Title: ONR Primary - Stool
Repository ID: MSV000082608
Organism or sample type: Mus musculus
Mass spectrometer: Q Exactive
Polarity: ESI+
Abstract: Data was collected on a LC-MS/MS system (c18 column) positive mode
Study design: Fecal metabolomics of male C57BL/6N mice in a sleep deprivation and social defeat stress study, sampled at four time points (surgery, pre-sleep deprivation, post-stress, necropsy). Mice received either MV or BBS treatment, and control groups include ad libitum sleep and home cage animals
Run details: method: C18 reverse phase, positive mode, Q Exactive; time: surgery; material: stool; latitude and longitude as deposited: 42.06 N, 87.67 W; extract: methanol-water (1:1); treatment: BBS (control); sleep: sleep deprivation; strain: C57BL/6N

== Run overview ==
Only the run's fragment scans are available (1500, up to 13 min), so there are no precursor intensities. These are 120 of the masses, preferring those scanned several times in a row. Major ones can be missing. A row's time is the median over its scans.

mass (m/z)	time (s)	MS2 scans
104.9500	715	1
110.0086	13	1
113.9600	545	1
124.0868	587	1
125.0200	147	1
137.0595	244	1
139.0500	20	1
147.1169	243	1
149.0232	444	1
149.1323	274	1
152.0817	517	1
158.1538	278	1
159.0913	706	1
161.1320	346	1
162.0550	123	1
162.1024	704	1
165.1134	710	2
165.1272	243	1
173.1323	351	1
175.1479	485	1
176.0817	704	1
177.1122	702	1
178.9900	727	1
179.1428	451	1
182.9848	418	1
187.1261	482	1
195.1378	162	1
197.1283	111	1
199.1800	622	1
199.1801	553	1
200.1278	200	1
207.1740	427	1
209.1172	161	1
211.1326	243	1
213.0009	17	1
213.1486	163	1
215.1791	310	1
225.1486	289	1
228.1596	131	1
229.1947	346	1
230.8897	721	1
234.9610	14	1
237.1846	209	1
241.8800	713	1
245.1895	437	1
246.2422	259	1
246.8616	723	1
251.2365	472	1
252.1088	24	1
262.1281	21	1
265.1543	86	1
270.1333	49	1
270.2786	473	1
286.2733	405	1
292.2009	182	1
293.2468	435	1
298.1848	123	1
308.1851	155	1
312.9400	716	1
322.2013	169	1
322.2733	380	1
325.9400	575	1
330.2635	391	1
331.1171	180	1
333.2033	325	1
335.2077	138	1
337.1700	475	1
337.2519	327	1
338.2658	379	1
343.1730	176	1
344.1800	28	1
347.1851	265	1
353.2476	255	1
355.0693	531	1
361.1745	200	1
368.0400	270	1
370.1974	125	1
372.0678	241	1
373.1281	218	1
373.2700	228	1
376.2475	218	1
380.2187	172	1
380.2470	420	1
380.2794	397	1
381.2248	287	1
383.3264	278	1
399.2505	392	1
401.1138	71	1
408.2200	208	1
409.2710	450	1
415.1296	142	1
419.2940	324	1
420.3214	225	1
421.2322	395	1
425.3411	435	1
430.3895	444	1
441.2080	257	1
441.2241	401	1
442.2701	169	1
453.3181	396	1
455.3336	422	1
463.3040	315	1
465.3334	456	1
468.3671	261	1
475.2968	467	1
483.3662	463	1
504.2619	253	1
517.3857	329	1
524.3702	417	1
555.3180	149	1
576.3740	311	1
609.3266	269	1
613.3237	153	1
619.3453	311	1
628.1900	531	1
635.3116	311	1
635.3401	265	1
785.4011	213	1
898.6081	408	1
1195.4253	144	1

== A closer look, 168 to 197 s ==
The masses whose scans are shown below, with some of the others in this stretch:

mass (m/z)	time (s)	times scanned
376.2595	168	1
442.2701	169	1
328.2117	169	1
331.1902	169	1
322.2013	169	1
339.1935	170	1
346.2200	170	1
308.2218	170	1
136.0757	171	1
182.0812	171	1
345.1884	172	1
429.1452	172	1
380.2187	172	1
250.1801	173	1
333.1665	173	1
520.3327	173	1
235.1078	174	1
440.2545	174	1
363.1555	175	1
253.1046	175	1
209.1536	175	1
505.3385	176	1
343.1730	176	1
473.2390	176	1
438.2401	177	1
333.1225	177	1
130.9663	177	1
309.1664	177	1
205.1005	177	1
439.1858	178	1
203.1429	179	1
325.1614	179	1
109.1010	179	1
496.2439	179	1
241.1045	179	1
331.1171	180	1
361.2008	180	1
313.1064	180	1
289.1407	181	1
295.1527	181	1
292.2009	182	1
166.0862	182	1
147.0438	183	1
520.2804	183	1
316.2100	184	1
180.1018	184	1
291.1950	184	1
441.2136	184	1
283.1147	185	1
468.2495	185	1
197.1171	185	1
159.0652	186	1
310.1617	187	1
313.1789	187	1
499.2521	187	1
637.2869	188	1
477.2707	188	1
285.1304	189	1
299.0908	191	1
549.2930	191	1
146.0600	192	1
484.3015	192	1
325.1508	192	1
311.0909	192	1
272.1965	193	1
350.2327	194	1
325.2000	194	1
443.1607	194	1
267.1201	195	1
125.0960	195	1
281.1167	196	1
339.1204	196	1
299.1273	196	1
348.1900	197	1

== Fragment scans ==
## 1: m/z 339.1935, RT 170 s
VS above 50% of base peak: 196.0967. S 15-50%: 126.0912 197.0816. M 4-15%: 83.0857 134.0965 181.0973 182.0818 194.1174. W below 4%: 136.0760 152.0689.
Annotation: Fragments with one fitting formula: 134.0965 C9H12N+, 126.0912 C7H12NO+.

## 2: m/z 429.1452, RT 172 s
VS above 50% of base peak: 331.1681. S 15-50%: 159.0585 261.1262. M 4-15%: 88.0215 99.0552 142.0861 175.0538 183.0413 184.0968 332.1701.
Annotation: Likely formula C15H29N2O8PS ([M+H]+, ion C15H30N2O8PS+). (p = 0.96). Likely class: Carboxylic acids and derivatives.
Peak formulas, by exact mass:
  88.0215 C3H6NS+
  99.0552 C4H7N2O+
  142.0861 C7H12NO2+
  159.0585 C6H11N2OS+
  183.0413 C5H12O5P+
  184.0968 C9H14NO3+
  261.1262 C11H21N2O3S+
  331.1681 C15H27N2O4S+ (loss of H3PO4)
Chance of each structure for C15H29N2O8PS [M+H]+:
  0.48 butanoyl-4'-phosphopantetheine, CCCC(=O)SCCNC(=O)CCNC(=O)C(O)C(C)(C)COP(=O)(O)O
  0.52 something else

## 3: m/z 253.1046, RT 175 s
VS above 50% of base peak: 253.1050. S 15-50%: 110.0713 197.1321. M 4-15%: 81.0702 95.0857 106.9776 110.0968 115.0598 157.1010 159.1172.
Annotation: Ion formula probably C11H18NaO5+. Another ion of the same compound would help confirm this.

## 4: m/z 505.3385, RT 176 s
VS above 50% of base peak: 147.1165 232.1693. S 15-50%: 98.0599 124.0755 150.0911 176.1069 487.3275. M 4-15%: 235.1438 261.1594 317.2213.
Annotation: Tentative formulas, best first: C27H45N4O5+, score 0.34. Neutral losses: H2O to 487.3275. Fragments with one fitting formula: 150.0911 C9H12NO+, 147.1165 C11H15+, 124.0755 C7H10NO+, 98.0599 C5H8NO+.

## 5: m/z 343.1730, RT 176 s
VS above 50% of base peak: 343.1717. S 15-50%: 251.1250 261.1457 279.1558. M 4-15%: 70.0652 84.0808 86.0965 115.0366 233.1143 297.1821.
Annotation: Fragments with one fitting formula: 86.0965 C5H12N+, 84.0808 C5H10N+, 70.0652 C4H8N+. Commonly read as 86.0965 (leucine or isoleucine immonium), 84.0808 (lysine or pipecolate immonium), 70.0652 (proline immonium), though other structures fit.

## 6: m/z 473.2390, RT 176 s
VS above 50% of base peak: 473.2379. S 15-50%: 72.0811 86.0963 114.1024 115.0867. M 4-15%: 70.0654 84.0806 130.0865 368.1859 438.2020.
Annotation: Ion formula probably C24H33N4O6+. This scan alone may not settle the call. (p = 0.63).
Peak formulas, by exact mass:
  70.0654 C4H8N+
  72.0811 C4H10N+
  84.0806 C5H10N+
  86.0963 C5H12N+
  114.1024 C5H12N3+
  115.0867 C5H11N2O+
  130.0865 C6H12NO2+
  368.1859 C22H26NO4+
  438.2020 C24H28N3O5+ (loss of H2O + NH3)
  473.2379 C24H33N4O6+ (precursor)

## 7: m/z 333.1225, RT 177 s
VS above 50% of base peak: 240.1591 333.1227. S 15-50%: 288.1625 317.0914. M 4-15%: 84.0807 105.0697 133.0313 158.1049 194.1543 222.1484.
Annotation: Ion formula probably C20H17N2O3+. This scan alone may not settle the call. Much of the strong signal is not assigned to this ion.

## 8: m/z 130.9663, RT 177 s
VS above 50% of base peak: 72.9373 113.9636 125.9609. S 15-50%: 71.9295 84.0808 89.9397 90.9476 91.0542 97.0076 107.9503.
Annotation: Reads as inorganic or metal-containing ion. (p = 0.80)

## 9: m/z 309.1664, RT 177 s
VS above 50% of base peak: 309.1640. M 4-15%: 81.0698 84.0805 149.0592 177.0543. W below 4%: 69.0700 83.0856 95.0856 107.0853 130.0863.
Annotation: Fragments with one fitting formula: 130.0863 C6H12NO2+, 107.0853 C8H11+, 95.0856 C7H11+, 84.0805 C5H10N+, 83.0856 C6H11+, 81.0698 C6H9+, 69.0700 C5H9+. Commonly read as 84.0805 (lysine or pipecolate immonium), though other structures fit.

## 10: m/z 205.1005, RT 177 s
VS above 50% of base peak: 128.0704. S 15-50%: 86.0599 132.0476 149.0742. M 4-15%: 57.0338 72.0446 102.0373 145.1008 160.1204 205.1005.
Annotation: Likely formula C8H16N2O2S ([M+H]+, ion C8H17N2O2S+). (p = 0.90).
Peak formulas, by exact mass:
  57.0338 C3H5O+
  72.0446 C3H6NO+
  86.0599 C4H8NO+
  102.0373 C4H8NS+
  128.0704 C6H10NO2+ (loss of C2H7NS)
  132.0476 C5H10NOS+ (loss of C3H7NO)
  149.0742 C5H13N2OS+ (loss of C3H4O)
  205.1005 C8H17N2O2S+ (precursor)
Chance of each structure for C8H16N2O2S [M+H]+:
  0.10 CCC(=O)NCCC(=O)NCCS (in silico)
  0.90 something else

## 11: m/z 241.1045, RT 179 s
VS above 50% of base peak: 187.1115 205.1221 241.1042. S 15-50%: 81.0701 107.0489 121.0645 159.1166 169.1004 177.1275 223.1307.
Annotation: Ion formula probably C10H18NaO5+. Another ion of the same compound would help confirm this.

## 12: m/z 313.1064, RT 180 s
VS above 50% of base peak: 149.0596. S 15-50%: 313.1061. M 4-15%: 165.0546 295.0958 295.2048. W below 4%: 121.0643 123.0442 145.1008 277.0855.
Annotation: Likely formula C18H16O5 ([M+H]+, ion C18H17O5+). (p = 0.72).
Peak formulas, by exact mass:
  149.0596 C9H9O2+
  165.0546 C9H9O3+
  295.0958 C18H15O4+ (loss of H2O)
  313.1061 C18H17O5+ (precursor)

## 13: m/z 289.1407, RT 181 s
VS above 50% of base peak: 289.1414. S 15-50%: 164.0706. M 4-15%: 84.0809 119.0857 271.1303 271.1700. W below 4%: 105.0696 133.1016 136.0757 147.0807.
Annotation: Neutral losses: H2O to 271.1303. Fragments with one fitting formula: 136.0757 C8H10NO+, 133.1016 C10H13+, 119.0857 C9H11+, 105.0696 C8H9+, 84.0809 C5H10N+. Commonly read as 136.0757 (tyrosine immonium), 84.0809 (lysine or pipecolate immonium), though other structures fit.

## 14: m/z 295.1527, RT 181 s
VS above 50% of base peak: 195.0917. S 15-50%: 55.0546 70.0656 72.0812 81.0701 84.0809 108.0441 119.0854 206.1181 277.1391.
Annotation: Tentative formulas, best first: C15H20N4NaO+, score 0.09. Fragments with one fitting formula: 119.0854 C9H11+, 108.0441 C6H6NO+, 84.0809 C5H10N+, 81.0701 C6H9+, 72.0812 C4H10N+, 70.0656 C4H8N+, 55.0546 C4H7+. Commonly read as 84.0809 (lysine or pipecolate immonium), 70.0656 (proline immonium), though other structures fit.

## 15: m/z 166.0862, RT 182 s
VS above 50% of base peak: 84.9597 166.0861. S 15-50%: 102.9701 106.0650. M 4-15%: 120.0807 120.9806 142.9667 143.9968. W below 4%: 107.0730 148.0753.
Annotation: Likely formula C9H11NO2 ([M+H]+, ion C9H12NO2+).

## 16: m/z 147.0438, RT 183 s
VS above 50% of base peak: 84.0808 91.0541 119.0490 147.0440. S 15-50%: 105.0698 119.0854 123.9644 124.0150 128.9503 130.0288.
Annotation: Neutral losses: CO to 119.0490. Fragments with one fitting formula: 91.0541 C7H7+, 84.0808 C5H10N+. Commonly read as 91.0541 (benzyl or tropylium), 84.0808 (lysine or pipecolate immonium), though other structures fit.

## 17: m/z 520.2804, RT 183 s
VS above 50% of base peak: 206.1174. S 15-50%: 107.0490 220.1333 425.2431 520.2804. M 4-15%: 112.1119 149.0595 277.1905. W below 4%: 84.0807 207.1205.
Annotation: Ion formula probably C30H38N3O5+. This scan alone may not settle the call. (p = 0.84).
Peak formulas, by exact mass:
  107.0490 C7H7O+
  112.1119 C7H14N+
  149.0595 C9H9O2+
  206.1174 C12H16NO2+
  220.1333 C13H18NO2+
  277.1905 C16H25N2O2+
  425.2431 C25H33N2O4+ (loss of C5H5NO)
  520.2804 C30H38N3O5+ (precursor)

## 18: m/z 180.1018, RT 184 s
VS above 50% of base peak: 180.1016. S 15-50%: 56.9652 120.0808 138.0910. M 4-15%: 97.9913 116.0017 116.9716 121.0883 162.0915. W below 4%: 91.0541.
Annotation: Ion formula C10H14NO2+; adduct and structure open. Possibly formed in the source.

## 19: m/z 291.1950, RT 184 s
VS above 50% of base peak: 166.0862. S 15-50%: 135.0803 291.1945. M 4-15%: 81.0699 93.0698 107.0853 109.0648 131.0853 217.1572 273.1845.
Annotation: Ion formula C18H27O3+; adduct and structure open. Much of the strong signal is not assigned to this ion.

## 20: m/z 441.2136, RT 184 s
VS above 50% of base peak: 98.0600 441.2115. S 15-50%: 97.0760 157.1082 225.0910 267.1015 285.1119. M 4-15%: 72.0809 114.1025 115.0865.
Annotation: Likely formula C23H28N4O5 ([M+H]+, ion C23H29N4O5+). (p = 0.76).
Peak formulas, by exact mass:
  72.0809 C4H10N+
  97.0760 C5H9N2+
  98.0600 C5H8NO+
  114.1025 C5H12N3+
  115.0865 C5H11N2O+
  157.1082 C6H13N4O+
  225.0910 C15H13O2+
  267.1015 C17H15O3+
  285.1119 C17H17O4+
  441.2115 C23H29N4O5+ (precursor)
Chance of each structure for C23H28N4O5 [M+H]+:
  0.13 N=C(N)NCCCCNC(=O)C1c2cc(CCC(=O)O)ccc2OC1c1ccc(O)cc1 (in silico)
  0.03 N=C(N)NCCCCNC(=O)C1C(c2ccc(O)cc2)C(C(=O)O)C1c1ccc(O)cc1 (in silico)
  0.84 something else

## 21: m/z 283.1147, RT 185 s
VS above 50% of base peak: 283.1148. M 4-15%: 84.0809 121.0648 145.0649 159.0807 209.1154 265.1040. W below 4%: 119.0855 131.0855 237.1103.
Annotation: Neutral losses: H2O to 265.1040, CH2O2 to 237.1103, C2H2O3 to 209.1154. Fragments with one fitting formula: 131.0855 C10H11+, 121.0648 C8H9O+, 119.0855 C9H11+, 84.0809 C5H10N+. Commonly read as 84.0809 (lysine or pipecolate immonium), though other structures fit.

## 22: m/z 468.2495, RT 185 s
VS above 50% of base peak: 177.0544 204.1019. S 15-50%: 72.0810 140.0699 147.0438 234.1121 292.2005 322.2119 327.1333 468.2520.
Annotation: Likely formula C26H33N3O5 ([M+H]+, ion C26H34N3O5+). (p = 0.99).
Peak formulas, by exact mass:
  72.0810 C4H10N+
  140.0699 C7H10NO2+
  147.0438 C9H7O2+
  177.0544 C10H9O3+
  204.1019 C12H14NO2+
  234.1121 C13H16NO3+
  292.2005 C16H26N3O2+
  322.2119 C17H28N3O3+
  327.1333 C18H19N2O4+
  468.2520 C26H34N3O5+ (precursor)
Chance of each structure for C26H33N3O5 [M+H]+:
  0.22 COc1cc(C=CC(=O)NCCCN(CCCCN)C(=O)C=Cc2ccc(O)cc2)ccc1O
  0.21 COc1cc(C=CC(=O)N(CCCCN)CCCNC(=O)C=Cc2ccc(O)cc2)ccc1O
  0.05 COc1cc(C=CC(=O)N(CCCN)CCCCNC(=O)C=Cc2ccc(O)cc2)ccc1O
  0.03 COc1cc(C=CC(=O)NCCCCNCCCNC(=O)C=Cc2ccc(O)cc2)ccc1O
  0.49 something else

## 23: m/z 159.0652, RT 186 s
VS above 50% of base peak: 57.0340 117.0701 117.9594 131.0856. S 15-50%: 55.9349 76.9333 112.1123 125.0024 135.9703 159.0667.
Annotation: Ion formula probably C7H11O4+. This scan alone may not settle the call.

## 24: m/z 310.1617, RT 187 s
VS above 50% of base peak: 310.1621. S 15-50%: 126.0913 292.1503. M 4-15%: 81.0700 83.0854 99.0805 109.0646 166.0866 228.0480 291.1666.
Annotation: Likely formula C14H25NO5 ([M+Na]+, ion C14H25NNaO5+). Another ion of the same compound would help confirm this. (p = 0.85).
Peak formulas, by exact mass:
  81.0700 C6H9+
  83.0854 C6H11+
  99.0805 C6H11O+
  109.0646 C7H9O+
  126.0913 C7H12NO+
  166.0866 C9H12NO2+
  310.1621 C14H25NNaO5+ (precursor)

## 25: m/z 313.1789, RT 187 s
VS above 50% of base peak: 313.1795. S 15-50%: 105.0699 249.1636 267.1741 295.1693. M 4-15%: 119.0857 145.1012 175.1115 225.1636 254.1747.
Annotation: Neutral losses: H2O to 295.1693, CH2O2 to 267.1741, CH2O2 + H2O to 249.1636. Fragments with one fitting formula: 145.1012 C11H13+, 119.0857 C9H11+, 105.0699 C8H9+.

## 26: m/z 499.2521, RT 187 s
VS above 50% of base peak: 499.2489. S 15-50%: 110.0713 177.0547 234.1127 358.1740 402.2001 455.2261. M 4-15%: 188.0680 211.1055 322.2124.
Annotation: Fragments with one fitting formula: 110.0713 C5H8N3+. Commonly read as 110.0713 (histidine immonium), though other structures fit.

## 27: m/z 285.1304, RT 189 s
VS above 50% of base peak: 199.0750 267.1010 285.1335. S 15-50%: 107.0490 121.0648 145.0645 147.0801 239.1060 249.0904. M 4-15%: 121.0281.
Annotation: Likely calcium adduct ion: CaC12H25N2OS+. (p = 0.51)

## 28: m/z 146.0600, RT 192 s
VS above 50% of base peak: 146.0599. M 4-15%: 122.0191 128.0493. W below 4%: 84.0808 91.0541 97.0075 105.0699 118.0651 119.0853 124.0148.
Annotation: Ion formula C9H8NO+; adduct and structure open.

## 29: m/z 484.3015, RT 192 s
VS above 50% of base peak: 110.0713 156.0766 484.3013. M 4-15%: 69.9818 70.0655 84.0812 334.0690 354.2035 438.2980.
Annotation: Likely formula C24H41N3O7 ([M+H]+, ion C24H42N3O7+). (p = 0.81). Likely class: Carboxylic acids and derivatives.
Peak formulas, by exact mass:
  70.0655 C4H8N+
  84.0812 C5H10N+
  110.0713 C5H8N3+
  156.0766 C6H10N3O2+
  484.3013 C24H42N3O7+ (precursor)
Chance of each structure for C24H41N3O7 [M+H]+:
  0.11 CC(CCCCCCCCCC(=O)NC(Cc1cnc[nH]1)C(=O)O)OC1OC(C)C(O)CC1O (in silico)
  0.89 something else

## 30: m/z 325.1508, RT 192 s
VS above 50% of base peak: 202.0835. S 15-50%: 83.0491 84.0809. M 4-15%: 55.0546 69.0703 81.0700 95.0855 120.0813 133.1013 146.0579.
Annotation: Fragments with one fitting formula: 133.1013 C10H13+, 120.0813 C8H10N+, 95.0855 C7H11+, 84.0809 C5H10N+, 83.0491 C5H7O+, 81.0700 C6H9+, 69.0703 C5H9+, 55.0546 C4H7+. Commonly read as 84.0809 (lysine or pipecolate immonium), though other structures fit.

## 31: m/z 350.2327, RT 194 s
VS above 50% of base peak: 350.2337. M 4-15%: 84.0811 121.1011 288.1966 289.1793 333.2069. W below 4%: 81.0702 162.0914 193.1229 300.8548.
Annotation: Ion formula probably C20H32NO4+. (p = 0.55).
Peak formulas, by exact mass:
  81.0702 C6H9+
  84.0811 C5H10N+
  121.1011 C9H13+
  162.0914 C10H12NO+
  193.1229 C12H17O2+
  288.1966 C18H26NO2+ (loss of C2H6O2)
  289.1793 C18H25O3+ (loss of C2H7NO)
  333.2069 C20H29O4+ (loss of NH3)
  350.2337 C20H32NO4+ (precursor)

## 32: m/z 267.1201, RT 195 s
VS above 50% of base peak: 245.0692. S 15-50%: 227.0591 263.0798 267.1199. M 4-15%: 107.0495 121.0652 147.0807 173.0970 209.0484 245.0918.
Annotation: Ion formula C12H20NaO5+; adduct and structure open. Another ion of the same compound would help confirm this. Much of the strong signal is not assigned to this ion.

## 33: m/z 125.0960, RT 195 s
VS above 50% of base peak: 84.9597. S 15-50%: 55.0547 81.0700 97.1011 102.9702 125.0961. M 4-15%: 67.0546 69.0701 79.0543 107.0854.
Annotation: Ion formula probably C8H13O+. Possibly formed in the source.

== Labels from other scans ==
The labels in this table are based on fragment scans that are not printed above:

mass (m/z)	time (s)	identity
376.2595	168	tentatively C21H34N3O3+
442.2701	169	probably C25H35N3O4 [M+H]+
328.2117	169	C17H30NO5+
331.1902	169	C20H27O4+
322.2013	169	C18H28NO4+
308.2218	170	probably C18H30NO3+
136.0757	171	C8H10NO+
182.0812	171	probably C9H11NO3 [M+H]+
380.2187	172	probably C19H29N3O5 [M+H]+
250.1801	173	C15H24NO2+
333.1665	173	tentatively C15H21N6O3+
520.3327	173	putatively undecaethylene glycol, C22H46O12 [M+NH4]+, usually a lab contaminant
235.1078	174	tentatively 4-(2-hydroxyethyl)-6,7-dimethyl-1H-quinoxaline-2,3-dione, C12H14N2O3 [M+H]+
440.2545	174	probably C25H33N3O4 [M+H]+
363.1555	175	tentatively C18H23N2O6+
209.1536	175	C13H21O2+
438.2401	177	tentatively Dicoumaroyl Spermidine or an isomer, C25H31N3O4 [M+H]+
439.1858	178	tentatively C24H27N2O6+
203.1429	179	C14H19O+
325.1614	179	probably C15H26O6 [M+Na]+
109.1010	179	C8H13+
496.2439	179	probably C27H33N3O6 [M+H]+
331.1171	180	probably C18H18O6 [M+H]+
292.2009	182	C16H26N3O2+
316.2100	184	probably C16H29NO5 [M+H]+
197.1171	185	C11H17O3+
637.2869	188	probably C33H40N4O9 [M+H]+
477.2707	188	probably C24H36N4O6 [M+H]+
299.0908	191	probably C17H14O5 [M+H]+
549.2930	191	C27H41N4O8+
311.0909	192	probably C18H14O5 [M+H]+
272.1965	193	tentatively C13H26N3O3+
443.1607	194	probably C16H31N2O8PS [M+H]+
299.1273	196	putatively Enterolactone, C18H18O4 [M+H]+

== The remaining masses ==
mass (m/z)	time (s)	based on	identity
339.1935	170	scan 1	unknown
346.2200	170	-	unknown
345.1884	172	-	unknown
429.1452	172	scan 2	probably C15H29N2O8PS [M+H]+
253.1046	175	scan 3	tentatively C11H18NaO5+
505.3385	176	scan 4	unknown
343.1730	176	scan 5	unknown
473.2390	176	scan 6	tentatively C24H33N4O6+
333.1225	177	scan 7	tentatively C20H17N2O3+ (the spectrum may be mixed)
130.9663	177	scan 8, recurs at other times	probably an inorganic or metal-containing ion (perhaps background, or a peak's tail)
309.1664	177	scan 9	unknown
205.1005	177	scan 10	probably C8H16N2O2S [M+H]+
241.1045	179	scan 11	tentatively C10H18NaO5+
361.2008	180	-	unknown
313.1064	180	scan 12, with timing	probably [M+H-H2O]+ of the molecule that gives 331.1171 (C18H18O6)
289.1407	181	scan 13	unknown
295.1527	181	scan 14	unknown
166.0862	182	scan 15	probably C9H11NO2 [M+H]+
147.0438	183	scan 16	unknown
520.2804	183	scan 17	tentatively C30H38N3O5+
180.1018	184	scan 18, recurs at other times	probably C10H14NO2+ (perhaps background, or a peak's tail)
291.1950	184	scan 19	probably C18H27O3+ (the spectrum may be mixed)
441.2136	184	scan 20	probably C23H28N4O5 [M+H]+
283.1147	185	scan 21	unknown
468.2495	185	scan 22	probably C26H33N3O5 [M+H]+
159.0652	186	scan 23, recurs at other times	tentatively C7H11O4+ (perhaps background, or a peak's tail)
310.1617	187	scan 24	probably C14H25NO5 [M+Na]+
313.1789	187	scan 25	unknown
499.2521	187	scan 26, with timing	probably [M+Na]+ of the molecule that gives 477.2707 (C24H36N4O6)
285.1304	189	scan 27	probably a calcium adduct ion
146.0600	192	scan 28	probably C9H8NO+
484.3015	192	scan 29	probably C24H41N3O7 [M+H]+
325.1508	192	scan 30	unknown
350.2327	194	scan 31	tentatively C20H32NO4+
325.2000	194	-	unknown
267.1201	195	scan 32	probably C12H20NaO5+ (the spectrum may be mixed)
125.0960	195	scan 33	tentatively C8H13O+
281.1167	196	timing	probably [M+H-H2O]+ of the molecule that gives 299.1273 (putatively Enterolactone)
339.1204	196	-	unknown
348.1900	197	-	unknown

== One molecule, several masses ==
- At 180 s, 2 masses probably come from one molecule, C18H18O6: 331.1171 [M+H]+ and 313.1064 [M+H-H2O]+.
- At 188 s, 2 masses probably come from one molecule, C24H36N4O6: 477.2707 [M+H]+ and 499.2521 [M+Na]+.
- At 196 s, 2 masses probably come from one molecule, putatively Enterolactone (C18H18O4): 299.1273 [M+H]+ and 281.1167 [M+H-H2O]+.